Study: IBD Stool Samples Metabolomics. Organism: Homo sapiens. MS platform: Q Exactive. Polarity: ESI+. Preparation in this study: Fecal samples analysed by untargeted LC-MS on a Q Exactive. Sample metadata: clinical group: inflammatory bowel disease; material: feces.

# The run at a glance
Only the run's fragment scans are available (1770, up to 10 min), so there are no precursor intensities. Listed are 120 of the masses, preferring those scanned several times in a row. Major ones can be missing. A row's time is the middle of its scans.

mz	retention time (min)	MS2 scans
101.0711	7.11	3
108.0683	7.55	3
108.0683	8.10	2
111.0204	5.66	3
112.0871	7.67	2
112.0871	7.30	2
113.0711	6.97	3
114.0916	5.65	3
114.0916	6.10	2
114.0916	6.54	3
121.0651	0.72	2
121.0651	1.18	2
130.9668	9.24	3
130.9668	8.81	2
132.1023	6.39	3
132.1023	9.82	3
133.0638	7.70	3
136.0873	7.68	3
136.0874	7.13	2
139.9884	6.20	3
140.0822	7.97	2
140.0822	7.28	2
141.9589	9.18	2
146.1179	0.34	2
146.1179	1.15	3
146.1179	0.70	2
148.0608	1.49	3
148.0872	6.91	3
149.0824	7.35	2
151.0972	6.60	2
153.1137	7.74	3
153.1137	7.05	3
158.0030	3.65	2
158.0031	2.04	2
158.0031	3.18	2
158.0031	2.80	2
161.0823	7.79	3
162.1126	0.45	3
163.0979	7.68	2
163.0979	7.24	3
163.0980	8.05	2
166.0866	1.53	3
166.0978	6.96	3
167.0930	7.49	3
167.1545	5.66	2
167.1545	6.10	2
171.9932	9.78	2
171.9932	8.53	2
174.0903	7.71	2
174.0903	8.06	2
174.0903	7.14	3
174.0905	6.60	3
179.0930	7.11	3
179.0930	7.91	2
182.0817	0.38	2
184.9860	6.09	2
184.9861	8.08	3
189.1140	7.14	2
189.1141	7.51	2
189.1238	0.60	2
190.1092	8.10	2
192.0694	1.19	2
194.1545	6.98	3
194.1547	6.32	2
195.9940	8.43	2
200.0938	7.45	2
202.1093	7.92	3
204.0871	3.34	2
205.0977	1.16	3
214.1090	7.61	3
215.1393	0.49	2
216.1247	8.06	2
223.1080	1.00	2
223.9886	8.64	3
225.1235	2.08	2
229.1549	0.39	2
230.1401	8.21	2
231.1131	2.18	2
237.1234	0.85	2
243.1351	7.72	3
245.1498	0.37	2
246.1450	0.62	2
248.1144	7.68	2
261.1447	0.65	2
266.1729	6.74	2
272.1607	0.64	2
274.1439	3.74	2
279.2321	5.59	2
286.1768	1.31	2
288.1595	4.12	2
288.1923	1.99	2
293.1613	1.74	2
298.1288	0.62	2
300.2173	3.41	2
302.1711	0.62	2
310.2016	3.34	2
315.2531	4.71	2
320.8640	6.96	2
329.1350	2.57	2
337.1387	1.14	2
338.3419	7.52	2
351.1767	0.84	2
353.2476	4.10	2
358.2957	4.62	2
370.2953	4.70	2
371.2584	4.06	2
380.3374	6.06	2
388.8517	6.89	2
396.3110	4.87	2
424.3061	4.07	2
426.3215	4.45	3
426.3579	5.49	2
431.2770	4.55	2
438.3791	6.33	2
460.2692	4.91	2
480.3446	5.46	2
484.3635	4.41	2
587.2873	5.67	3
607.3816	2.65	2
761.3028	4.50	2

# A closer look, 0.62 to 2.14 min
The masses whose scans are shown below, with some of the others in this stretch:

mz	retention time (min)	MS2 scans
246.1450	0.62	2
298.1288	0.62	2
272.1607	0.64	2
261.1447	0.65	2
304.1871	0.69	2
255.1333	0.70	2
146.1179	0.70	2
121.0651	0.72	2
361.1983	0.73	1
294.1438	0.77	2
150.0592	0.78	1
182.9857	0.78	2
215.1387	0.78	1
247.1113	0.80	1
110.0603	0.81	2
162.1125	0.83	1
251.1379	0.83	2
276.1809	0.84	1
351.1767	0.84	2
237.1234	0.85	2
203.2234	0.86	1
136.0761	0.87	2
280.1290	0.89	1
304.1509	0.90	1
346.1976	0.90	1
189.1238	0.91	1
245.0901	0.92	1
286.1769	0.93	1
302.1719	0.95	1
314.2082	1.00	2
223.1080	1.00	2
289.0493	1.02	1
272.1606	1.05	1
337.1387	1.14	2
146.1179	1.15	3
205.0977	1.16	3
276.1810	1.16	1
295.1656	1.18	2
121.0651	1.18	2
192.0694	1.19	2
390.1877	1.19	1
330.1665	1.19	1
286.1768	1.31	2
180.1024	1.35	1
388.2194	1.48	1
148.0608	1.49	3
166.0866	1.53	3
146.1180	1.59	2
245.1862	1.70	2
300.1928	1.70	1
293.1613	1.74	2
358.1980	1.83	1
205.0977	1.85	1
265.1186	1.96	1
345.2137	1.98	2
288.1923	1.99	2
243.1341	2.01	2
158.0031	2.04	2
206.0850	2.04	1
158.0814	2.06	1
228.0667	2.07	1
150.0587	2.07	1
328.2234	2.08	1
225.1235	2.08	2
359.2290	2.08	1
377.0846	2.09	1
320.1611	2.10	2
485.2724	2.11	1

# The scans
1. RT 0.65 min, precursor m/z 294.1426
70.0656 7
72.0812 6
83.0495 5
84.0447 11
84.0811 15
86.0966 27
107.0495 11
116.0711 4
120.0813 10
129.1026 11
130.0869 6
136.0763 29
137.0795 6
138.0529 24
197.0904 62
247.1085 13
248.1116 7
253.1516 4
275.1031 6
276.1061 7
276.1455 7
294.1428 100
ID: Ion C12H21N3NaO4+, likely [M+Na]+ of C12H21N3O4; structure open. This ion alone may not settle the call.
Peaks: 70.0656 C4H8N+; 72.0812 C4H10N+; 83.0495 C5H7O+; 84.0447 C4H6NO+; 84.0811 C5H10N+; 86.0966 C5H12N+; 107.0495 C7H7O+; 116.0711 C5H10NO2+; 120.0813 C8H10N+; 129.1026 C6H13N2O+; 130.0869 C6H12NO2+; 136.0763 C8H10NO+; 138.0529 C5H9NNaO2+; 197.0904 C7H14N2NaO3+ loss of C5H7NO; 294.1428 C12H21N3NaO4+ (precursor)

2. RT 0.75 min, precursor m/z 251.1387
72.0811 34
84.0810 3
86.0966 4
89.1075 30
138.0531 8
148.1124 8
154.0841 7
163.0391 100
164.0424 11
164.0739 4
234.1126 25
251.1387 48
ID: C13H18N2O3, [M+H]+: Caffeoyl putrescin or an isomer (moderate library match). C(CCCN)NC(=O)C=Cc1ccc(O)c(O)c1.
Peaks: 72.0811 C4H10N+; 89.1075 C4H13N2+; 163.0391 C9H7O3+ loss of C4H12N2; 234.1126 C13H16NO3+ loss of NH3; 251.1387 C13H19N2O3+ (precursor)

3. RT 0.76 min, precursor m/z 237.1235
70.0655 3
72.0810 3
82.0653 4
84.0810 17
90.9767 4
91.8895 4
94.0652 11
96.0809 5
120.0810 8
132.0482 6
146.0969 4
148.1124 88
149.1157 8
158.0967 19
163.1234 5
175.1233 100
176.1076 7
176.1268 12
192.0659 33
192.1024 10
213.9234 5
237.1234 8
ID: The ion is C12H17N2O3+.
Chance of each structure for C12H18N2O4 [M+H-H2O]+: pyrraline, NC(CCCCn1c(C=O)ccc1CO)C(=O)O: 0.15; something else: 0.85
Peaks: 82.0653 C5H8N+; 84.0810 C5H10N+; 94.0652 C6H8N+; 96.0809 C6H10N+; 120.0810 C8H10N+; 148.1124 C10H14N+ loss of C2H3NO3; 158.0967 C11H12N+ loss of CH5NO3; 163.1234 C10H15N2+ loss of C2H2O3; 175.1233 C11H15N2+ loss of CH2O3; 176.1076 C11H14NO+ loss of CH3NO2; 192.0659 C10H10NO3+ loss of C2H7N; 192.1024 C11H14NO2+ loss of CH3NO; 237.1234 C12H17N2O3+ (precursor)

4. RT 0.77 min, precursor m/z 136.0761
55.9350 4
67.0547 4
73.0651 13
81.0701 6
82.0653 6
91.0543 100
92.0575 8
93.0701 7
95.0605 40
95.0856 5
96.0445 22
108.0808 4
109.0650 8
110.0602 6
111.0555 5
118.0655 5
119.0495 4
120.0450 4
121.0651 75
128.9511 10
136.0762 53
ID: The ion is C8H10NO+.

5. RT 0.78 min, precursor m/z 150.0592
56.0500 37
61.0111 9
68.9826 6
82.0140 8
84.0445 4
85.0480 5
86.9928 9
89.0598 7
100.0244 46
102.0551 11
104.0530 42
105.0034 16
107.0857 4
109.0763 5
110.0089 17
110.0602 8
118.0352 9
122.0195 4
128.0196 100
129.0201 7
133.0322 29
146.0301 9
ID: The ion is C5H12NO2S+. Some main peaks are unassigned, so the spectrum may be mixed.

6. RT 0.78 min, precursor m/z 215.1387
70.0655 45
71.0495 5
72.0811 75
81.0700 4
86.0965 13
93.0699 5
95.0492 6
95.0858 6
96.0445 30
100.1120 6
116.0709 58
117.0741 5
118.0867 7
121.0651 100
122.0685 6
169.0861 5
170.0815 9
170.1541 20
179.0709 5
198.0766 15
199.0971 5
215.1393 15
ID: Ion C10H19N2O3+, likely [M+H]+ of C10H18N2O3; structure open. Class: Carboxylic acids and derivatives.
Peaks: 70.0655 C4H8N+; 71.0495 C4H7O+; 72.0811 C4H10N+; 81.0700 C6H9+; 86.0965 C5H12N+; 93.0699 C7H9+; 95.0492 C6H7O+; 95.0858 C7H11+; 96.0445 C5H6NO+; 100.1120 C6H14N+; 116.0709 C5H10NO2+ loss of C5H9NO; 118.0867 C5H12NO2+ loss of C5H7NO; 121.0651 C8H9O+; 169.0861 C9H13O3+ loss of CH6N2; 170.0815 C8H12NO3+ loss of C2H7N; 215.1393 C10H19N2O3+ (precursor)

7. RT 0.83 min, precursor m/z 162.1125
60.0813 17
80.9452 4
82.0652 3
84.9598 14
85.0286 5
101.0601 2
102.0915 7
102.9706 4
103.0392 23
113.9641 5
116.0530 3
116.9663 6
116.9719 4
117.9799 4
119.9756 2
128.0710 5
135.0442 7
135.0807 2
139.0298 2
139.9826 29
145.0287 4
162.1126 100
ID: Tentative composition C7H16NO3+.

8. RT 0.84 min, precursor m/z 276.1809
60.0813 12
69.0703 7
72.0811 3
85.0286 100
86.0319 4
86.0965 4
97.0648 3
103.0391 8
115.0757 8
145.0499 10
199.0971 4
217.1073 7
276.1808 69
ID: Level 3: CAR 6:0;O | C13H25NO5 | [M+H]+. The places of the oxygens and of any double bond are not determined.
Peaks: 60.0813 C3H10N+; 69.0703 C5H9+; 85.0286 C4H5O2+; 103.0391 C4H7O3+; 115.0757 C6H11O2+; 145.0499 C6H9O4+; 217.1073 C10H17O5+ loss of C3H9N; 276.1808 C13H26NO5+ (precursor)

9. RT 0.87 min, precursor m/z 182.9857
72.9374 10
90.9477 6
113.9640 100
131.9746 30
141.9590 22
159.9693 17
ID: Reads as inorganic or metal-containing ion.

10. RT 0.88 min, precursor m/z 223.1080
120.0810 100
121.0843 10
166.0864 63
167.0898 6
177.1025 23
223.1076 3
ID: [M+H]+ of Glycyl-L-phenylalanine (C11H14N2O3); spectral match. NCC(=O)NC(Cc1ccccc1)C(=O)O. (Carboxylic acids and derivatives).
Peaks: 120.0810 C8H10N+ phenylalanine immonium; 166.0864 C9H12NO2+ (piece *NC(Cc1ccccc1)C(=O)O); 177.1025 C10H13N2O+ loss of CH2O2; 223.1076 C11H15N2O3+ (precursor)

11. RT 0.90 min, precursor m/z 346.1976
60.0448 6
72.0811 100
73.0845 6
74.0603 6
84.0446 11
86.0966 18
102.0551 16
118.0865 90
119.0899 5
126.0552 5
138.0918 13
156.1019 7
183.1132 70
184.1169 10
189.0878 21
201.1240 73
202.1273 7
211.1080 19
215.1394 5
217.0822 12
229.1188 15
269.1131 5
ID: [M+H]+ of C15H27N3O6; a weak lead is Glu-Val-Val, CC(C)C(NC(=O)C(NC(=O)C(N)CCC(=O)O)C(C)C)C(=O)O or something close to it.
Peaks: 60.0448 C2H6NO+; 72.0811 C4H10N+; 74.0603 C3H8NO+; 84.0446 C4H6NO+; 86.0966 C5H12N+; 102.0551 C4H8NO2+; 118.0865 C5H12NO2+; 126.0552 C6H8NO2+; 138.0918 C8H12NO+; 156.1019 C8H14NO2+; 183.1132 C9H15N2O2+; 189.0878 C7H13N2O4+; 201.1240 C9H17N2O3+; 211.1080 C10H15N2O3+; 215.1394 C10H19N2O3+; 217.0822 C8H13N2O5+; 229.1188 C10H17N2O4+; 269.1131 C12H17N2O5+

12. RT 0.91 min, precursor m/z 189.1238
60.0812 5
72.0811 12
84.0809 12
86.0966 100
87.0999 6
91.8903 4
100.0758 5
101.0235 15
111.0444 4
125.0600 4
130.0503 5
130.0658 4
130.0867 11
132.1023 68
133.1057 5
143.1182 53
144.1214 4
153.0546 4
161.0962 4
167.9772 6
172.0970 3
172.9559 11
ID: The ion is C8H17N2O3+.
Peaks: 60.0812 C3H10N+; 72.0811 C4H10N+; 84.0809 C5H10N+; 86.0966 C5H12N+; 100.0758 C5H10NO+ loss of C3H7NO2; 101.0235 C4H5O3+ loss of C4H12N2; 130.0503 C5H8NO3+ loss of C3H9N; 130.0867 C6H12NO2+ loss of C2H5NO; 132.1023 C6H14NO2+ loss of C2H3NO; 143.1182 C7H15N2O+ loss of CH2O2

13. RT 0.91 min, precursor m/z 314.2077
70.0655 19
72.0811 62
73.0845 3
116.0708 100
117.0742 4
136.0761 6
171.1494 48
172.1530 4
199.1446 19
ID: [M+H]+ of C15H27N3O4; a weak lead is Val-Val-Pro, CC(C)C(N)C(=O)NC(C(=O)N1CCCC1C(=O)O)C(C)C or something close to it. Class: Carboxylic acids and derivatives.
Peaks: 70.0655 C4H8N+; 72.0811 C4H10N+; 116.0708 C5H10NO2+; 136.0761 C8H10NO+; 171.1494 C9H19N2O+; 199.1446 C10H19N2O2+

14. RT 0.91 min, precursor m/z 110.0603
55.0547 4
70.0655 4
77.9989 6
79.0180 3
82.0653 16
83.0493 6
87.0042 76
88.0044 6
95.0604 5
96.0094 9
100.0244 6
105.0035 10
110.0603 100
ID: The ion is C6H8NO+. This scan alone may not settle the call.

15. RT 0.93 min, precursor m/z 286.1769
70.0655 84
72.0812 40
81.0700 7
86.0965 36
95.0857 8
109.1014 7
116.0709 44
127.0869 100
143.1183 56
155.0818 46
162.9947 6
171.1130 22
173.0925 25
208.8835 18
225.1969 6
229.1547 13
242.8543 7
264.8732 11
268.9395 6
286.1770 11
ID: Ion C13H24N3O4+, likely [M+H]+ of C13H23N3O4; structure open.
Peaks: 70.0655 C4H8N+; 72.0812 C4H10N+; 81.0700 C6H9+; 86.0965 C5H12N+; 95.0857 C7H11+; 109.1014 C8H13+; 116.0709 C5H10NO2+; 127.0869 C6H11N2O+; 143.1183 C7H15N2O+; 155.0818 C7H11N2O2+; 171.1130 C8H15N2O2+; 173.0925 C7H13N2O3+; 229.1547 C11H21N2O3+ loss of C2H3NO; 286.1770 C13H24N3O4+ (precursor)

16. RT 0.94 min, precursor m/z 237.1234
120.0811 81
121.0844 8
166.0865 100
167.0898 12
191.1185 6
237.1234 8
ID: The ion is C12H17N2O3+. Class: Carboxylic acids and derivatives.
Chance of each structure for C12H16N2O3 [M+H]+: Ala-phe, CC(N)C(=O)NC(Cc1ccccc1)C(=O)O: 0.29; 2-(ethylcarbamoylamino)-3-phenylpropanoic acid, CCNC(=O)NC(Cc1ccccc1)C(=O)O: 0.08; beta-Ala-Phe, NCCC(=O)NC(Cc1ccccc1)C(=O)O: 0.03; something else: 0.60
Peaks: 120.0811 C8H10N+; 166.0865 C9H12NO2+ loss of C3H5NO; 191.1185 C11H15N2O+ loss of CH2O2; 237.1234 C12H17N2O3+ (precursor)

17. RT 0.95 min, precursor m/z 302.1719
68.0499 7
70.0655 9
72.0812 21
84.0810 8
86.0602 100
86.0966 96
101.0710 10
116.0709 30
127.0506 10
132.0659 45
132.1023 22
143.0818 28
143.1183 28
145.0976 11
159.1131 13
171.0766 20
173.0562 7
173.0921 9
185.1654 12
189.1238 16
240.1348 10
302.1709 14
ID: Ion C13H24N3O5+, likely [M+H]+ of C13H23N3O5; structure open.
Chance of each structure for C13H23N3O5 [M+H]+: CCC(C)C(NC(=O)CN)C(=O)N1CC(O)CC1C(=O)O (in silico): 0.15; CC(C)CC(NC(=O)CN)C(=O)N1CC(O)CC1C(=O)O: 0.13; something else: 0.72
Peaks: 68.0499 C4H6N+; 70.0655 C4H8N+; 72.0812 C4H10N+; 84.0810 C5H10N+; 86.0602 C4H8NO+; 86.0966 C5H12N+; 101.0710 C4H9N2O+; 116.0709 C5H10NO2+; 127.0506 C5H7N2O2+; 132.0659 C5H10NO3+; 132.1023 C6H14NO2+; 143.0818 C6H11N2O2+; 143.1183 C7H15N2O+; 145.0976 C6H13N2O2+; 159.1131 C7H15N2O2+; 171.0766 C7H11N2O3+; 173.0562 C6H9N2O4+; 173.0921 C7H13N2O3+; 185.1654 C10H21N2O+; 189.1238 C8H17N2O3+; 240.1348 C11H18N3O3+ loss of C2H6O2; 302.1709 C13H24N3O5+ (precursor)

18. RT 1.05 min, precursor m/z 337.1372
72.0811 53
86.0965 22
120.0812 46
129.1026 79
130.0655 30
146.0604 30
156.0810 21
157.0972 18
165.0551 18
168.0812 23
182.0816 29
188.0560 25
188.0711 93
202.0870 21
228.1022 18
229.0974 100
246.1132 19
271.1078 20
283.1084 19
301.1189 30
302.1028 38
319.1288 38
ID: Tentative formulas, best first: C14H22N2NaO6+, score 0.41. By mass alone: 157.0972 C7H13N2O2+, 156.0810 C11H10N+, 130.0655 C9H8N+, 129.1026 C6H13N2O+, 120.0812 C8H10N+, 86.0965 C5H12N+, 72.0811 C4H10N+. Often a marker: 130.0655 (indole methylene), 120.0812 (phenylalanine immonium), 86.0965 (leucine or isoleucine immonium); isomers are possible.

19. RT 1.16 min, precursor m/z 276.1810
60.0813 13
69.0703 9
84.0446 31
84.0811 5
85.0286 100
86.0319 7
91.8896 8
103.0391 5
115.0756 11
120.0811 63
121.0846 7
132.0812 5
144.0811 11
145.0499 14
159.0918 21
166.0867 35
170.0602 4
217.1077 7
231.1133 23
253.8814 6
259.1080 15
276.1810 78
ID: Tentatively the lipid CAR 6:0;O (C13H25NO5, [M+H]+).
Peaks: 60.0813 C3H10N+; 69.0703 C5H9+; 84.0446 C4H6NO+; 84.0811 C5H10N+; 85.0286 C4H5O2+; 103.0391 C4H7O3+; 115.0756 C6H11O2+; 120.0811 C8H10N+; 132.0812 C9H10N+; 144.0811 C10H10N+; 145.0499 C6H9O4+; 217.1077 C10H17O5+ loss of C3H9N; 276.1810 C13H26NO5+ (precursor)

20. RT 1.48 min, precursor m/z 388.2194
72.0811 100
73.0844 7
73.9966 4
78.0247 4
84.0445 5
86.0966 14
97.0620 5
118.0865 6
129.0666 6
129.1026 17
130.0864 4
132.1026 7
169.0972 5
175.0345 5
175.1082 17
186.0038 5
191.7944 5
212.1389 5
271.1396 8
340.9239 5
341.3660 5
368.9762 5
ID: Tentative formulas, best first: C16H30N5O6+, score 0.28. By mass alone: 132.1026 C6H14NO2+, 129.1026 C6H13N2O+, 129.0666 C5H9N2O2+, 118.0865 C5H12NO2+, 86.0966 C5H12N+, 84.0445 C4H6NO+, 72.0811 C4H10N+.

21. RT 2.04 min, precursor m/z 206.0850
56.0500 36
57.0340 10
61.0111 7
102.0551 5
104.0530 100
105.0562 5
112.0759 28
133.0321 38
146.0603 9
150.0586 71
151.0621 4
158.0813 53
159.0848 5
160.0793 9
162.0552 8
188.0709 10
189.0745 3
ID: [M+H]+ of C8H15NO3S; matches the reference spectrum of CCC(=O)NC(CCSC)C(=O)O.
Peaks: 56.0500 C3H6N+; 57.0340 C3H5O+; 61.0111 C2H5S+; 102.0551 C4H8NO2+; 104.0530 C4H10NS+; 112.0759 C6H10NO+ loss of C2H6O2S; 133.0321 C5H9O2S+ (piece *C(CCSC)C(=O)O); 150.0586 C5H12NO2S+ (piece *NC(CCSC)C(=O)O); 158.0813 C7H12NO3+ loss of CH4S; 160.0793 C7H14NOS+ loss of CH2O2

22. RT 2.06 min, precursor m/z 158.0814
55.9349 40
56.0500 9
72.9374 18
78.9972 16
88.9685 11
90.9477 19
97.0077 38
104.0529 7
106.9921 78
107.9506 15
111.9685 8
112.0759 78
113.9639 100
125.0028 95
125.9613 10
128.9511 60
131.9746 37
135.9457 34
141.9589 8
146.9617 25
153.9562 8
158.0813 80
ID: The ion is C7H12NO3+. Possibly formed in the source. Some main peaks are unassigned, so the spectrum may be mixed.

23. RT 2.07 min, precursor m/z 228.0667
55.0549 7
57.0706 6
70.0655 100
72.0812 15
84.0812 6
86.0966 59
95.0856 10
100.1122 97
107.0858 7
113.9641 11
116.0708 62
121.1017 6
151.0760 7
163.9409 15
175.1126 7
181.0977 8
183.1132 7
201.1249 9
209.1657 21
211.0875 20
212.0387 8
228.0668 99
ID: Elutes with scan 21, and together they fit one molecule, C8H15NO3S, as [M+H]+ there and [M+Na]+ here. From this scan alone: [M+Na]+ of C8H15NO3S, probably N-propanoyl-methionine, CCC(=O)NC(CCSC)C(=O)O. Class: Carboxylic acids and derivatives. This ion alone may not settle the call.
Peaks: 55.0549 C4H7+; 57.0706 C4H9+; 70.0655 C4H8N+; 72.0812 C4H10N+; 84.0812 C5H10N+; 86.0966 C5H12N+; 95.0856 C7H11+; 100.1122 C6H14N+; 107.0858 C8H11+; 116.0708 C5H10NO2+; 228.0668 C8H15NNaO3S+ (precursor)

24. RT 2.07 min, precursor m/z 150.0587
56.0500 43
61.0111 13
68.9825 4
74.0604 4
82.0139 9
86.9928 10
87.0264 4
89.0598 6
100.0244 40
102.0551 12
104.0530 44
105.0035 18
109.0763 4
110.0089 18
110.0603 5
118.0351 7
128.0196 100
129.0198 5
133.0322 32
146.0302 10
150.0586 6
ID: The ion is C5H12NO2S+. Possibly formed in the source. Some main peaks are unassigned, so the spectrum may be mixed.

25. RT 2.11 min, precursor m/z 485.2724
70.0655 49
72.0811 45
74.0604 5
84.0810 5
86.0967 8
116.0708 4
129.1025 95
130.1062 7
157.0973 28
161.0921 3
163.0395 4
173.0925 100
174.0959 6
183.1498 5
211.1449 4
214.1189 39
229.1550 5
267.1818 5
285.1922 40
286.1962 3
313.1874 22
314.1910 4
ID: Ion C21H37N6O7+, likely [M+H]+ of C21H36N6O7; structure open. Class: Polypeptides.
Chance of each structure for C21H36N6O7 [M+H]+: CC(C)C(NC(=O)CN)C(=O)NCC(=O)NC(C(=O)N1CCCC1C(=O)NCC(=O)O)C(C)C (in silico): 0.19; something else: 0.81
Peaks: 70.0655 C4H8N+; 72.0811 C4H10N+; 74.0604 C3H8NO+; 84.0810 C5H10N+; 86.0967 C5H12N+; 129.1025 C6H13N2O+; 157.0973 C7H13N2O2+; 163.0395 C9H7O3+; 173.0925 C7H13N2O3+; 183.1498 C10H19N2O+; 211.1449 C11H19N2O2+; 214.1189 C9H16N3O3+; 229.1550 C11H21N2O3+; 267.1818 C13H23N4O2+; 285.1922 C13H25N4O3+; 313.1874 C14H25N4O4+

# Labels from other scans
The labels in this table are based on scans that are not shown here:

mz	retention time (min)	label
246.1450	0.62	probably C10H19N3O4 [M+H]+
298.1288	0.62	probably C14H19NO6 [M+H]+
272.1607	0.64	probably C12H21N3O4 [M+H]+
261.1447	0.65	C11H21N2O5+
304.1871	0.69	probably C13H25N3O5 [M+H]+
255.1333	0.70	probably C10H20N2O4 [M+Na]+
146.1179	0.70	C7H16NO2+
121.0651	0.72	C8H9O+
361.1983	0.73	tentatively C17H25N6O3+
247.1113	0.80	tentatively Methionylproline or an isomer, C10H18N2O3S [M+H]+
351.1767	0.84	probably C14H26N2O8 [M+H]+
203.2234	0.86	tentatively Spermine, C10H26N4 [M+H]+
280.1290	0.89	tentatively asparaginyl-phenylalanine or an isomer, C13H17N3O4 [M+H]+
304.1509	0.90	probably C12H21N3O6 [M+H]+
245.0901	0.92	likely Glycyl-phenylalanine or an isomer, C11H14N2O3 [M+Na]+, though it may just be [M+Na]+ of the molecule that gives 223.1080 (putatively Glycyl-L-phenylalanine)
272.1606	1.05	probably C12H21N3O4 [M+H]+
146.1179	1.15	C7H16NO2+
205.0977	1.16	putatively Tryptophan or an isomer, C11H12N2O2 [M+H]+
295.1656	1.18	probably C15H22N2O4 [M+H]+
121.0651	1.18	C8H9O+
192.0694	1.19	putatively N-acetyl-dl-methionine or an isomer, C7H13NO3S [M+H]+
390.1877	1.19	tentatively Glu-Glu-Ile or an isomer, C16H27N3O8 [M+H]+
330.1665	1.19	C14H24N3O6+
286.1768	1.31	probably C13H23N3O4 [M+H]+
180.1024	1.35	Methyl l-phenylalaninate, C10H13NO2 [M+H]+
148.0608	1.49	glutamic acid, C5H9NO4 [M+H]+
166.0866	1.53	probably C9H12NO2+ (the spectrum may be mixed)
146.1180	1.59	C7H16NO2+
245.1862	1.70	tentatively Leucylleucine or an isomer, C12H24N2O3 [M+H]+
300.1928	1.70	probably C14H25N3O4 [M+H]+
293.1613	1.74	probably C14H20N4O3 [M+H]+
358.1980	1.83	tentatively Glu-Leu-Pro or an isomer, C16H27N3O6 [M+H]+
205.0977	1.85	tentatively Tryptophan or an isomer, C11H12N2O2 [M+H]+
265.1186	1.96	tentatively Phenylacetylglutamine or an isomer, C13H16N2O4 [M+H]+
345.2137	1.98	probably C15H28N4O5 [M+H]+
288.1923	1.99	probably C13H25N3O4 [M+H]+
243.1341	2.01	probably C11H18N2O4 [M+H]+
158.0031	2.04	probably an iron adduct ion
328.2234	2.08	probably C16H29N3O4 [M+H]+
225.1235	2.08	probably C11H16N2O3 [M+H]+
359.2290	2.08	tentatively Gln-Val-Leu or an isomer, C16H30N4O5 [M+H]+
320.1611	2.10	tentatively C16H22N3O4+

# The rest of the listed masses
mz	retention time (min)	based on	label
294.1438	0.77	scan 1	probably C12H21N3O4 [M+Na]+
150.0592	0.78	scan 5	probably C5H12NO2S+ (the spectrum may be mixed)
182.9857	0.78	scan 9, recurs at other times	probably an inorganic or metal-containing ion (perhaps background, or a peak's tail)
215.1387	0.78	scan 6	probably C10H18N2O3 [M+H]+
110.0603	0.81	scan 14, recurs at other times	probably C6H8NO+ (perhaps background, or a peak's tail)
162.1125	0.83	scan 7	tentatively C7H16NO3+
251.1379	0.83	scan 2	tentatively Caffeoyl putrescin or an isomer, C13H18N2O3 [M+H]+
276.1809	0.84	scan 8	CAR 6:0;O, C13H25NO5 [M+H]+
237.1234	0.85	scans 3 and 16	C12H17N2O3+
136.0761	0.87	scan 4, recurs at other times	probably C8H10NO+ (perhaps background, or a peak's tail)
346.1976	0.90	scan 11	tentatively Glu-Val-Val or an isomer, C15H27N3O6 [M+H]+
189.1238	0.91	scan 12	C8H17N2O3+
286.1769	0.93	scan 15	probably C13H23N3O4 [M+H]+
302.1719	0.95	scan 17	probably C13H23N3O5 [M+H]+
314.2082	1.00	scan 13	tentatively Val-Val-Pro or an isomer, C15H27N3O4 [M+H]+
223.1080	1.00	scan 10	putatively Glycyl-L-phenylalanine, C11H14N2O3 [M+H]+
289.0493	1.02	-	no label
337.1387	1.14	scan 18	no label
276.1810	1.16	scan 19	tentatively CAR 6:0;O, C13H25NO5 [M+H]+
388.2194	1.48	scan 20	no label
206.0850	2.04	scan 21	putatively CCC(=O)NC(CCSC)C(=O)O, C8H15NO3S [M+H]+
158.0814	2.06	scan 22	probably C7H12NO3+ (the spectrum may be mixed)
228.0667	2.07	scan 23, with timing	likely N-propanoyl-methionine, C8H15NO3S [M+Na]+, though it may just be [M+Na]+ of the molecule that gives 206.0850 (putatively CCC(=O)NC(CCSC)C(=O)O)
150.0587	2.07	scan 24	probably C5H12NO2S+ (the spectrum may be mixed)
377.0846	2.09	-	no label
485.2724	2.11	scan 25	probably C21H36N6O7 [M+H]+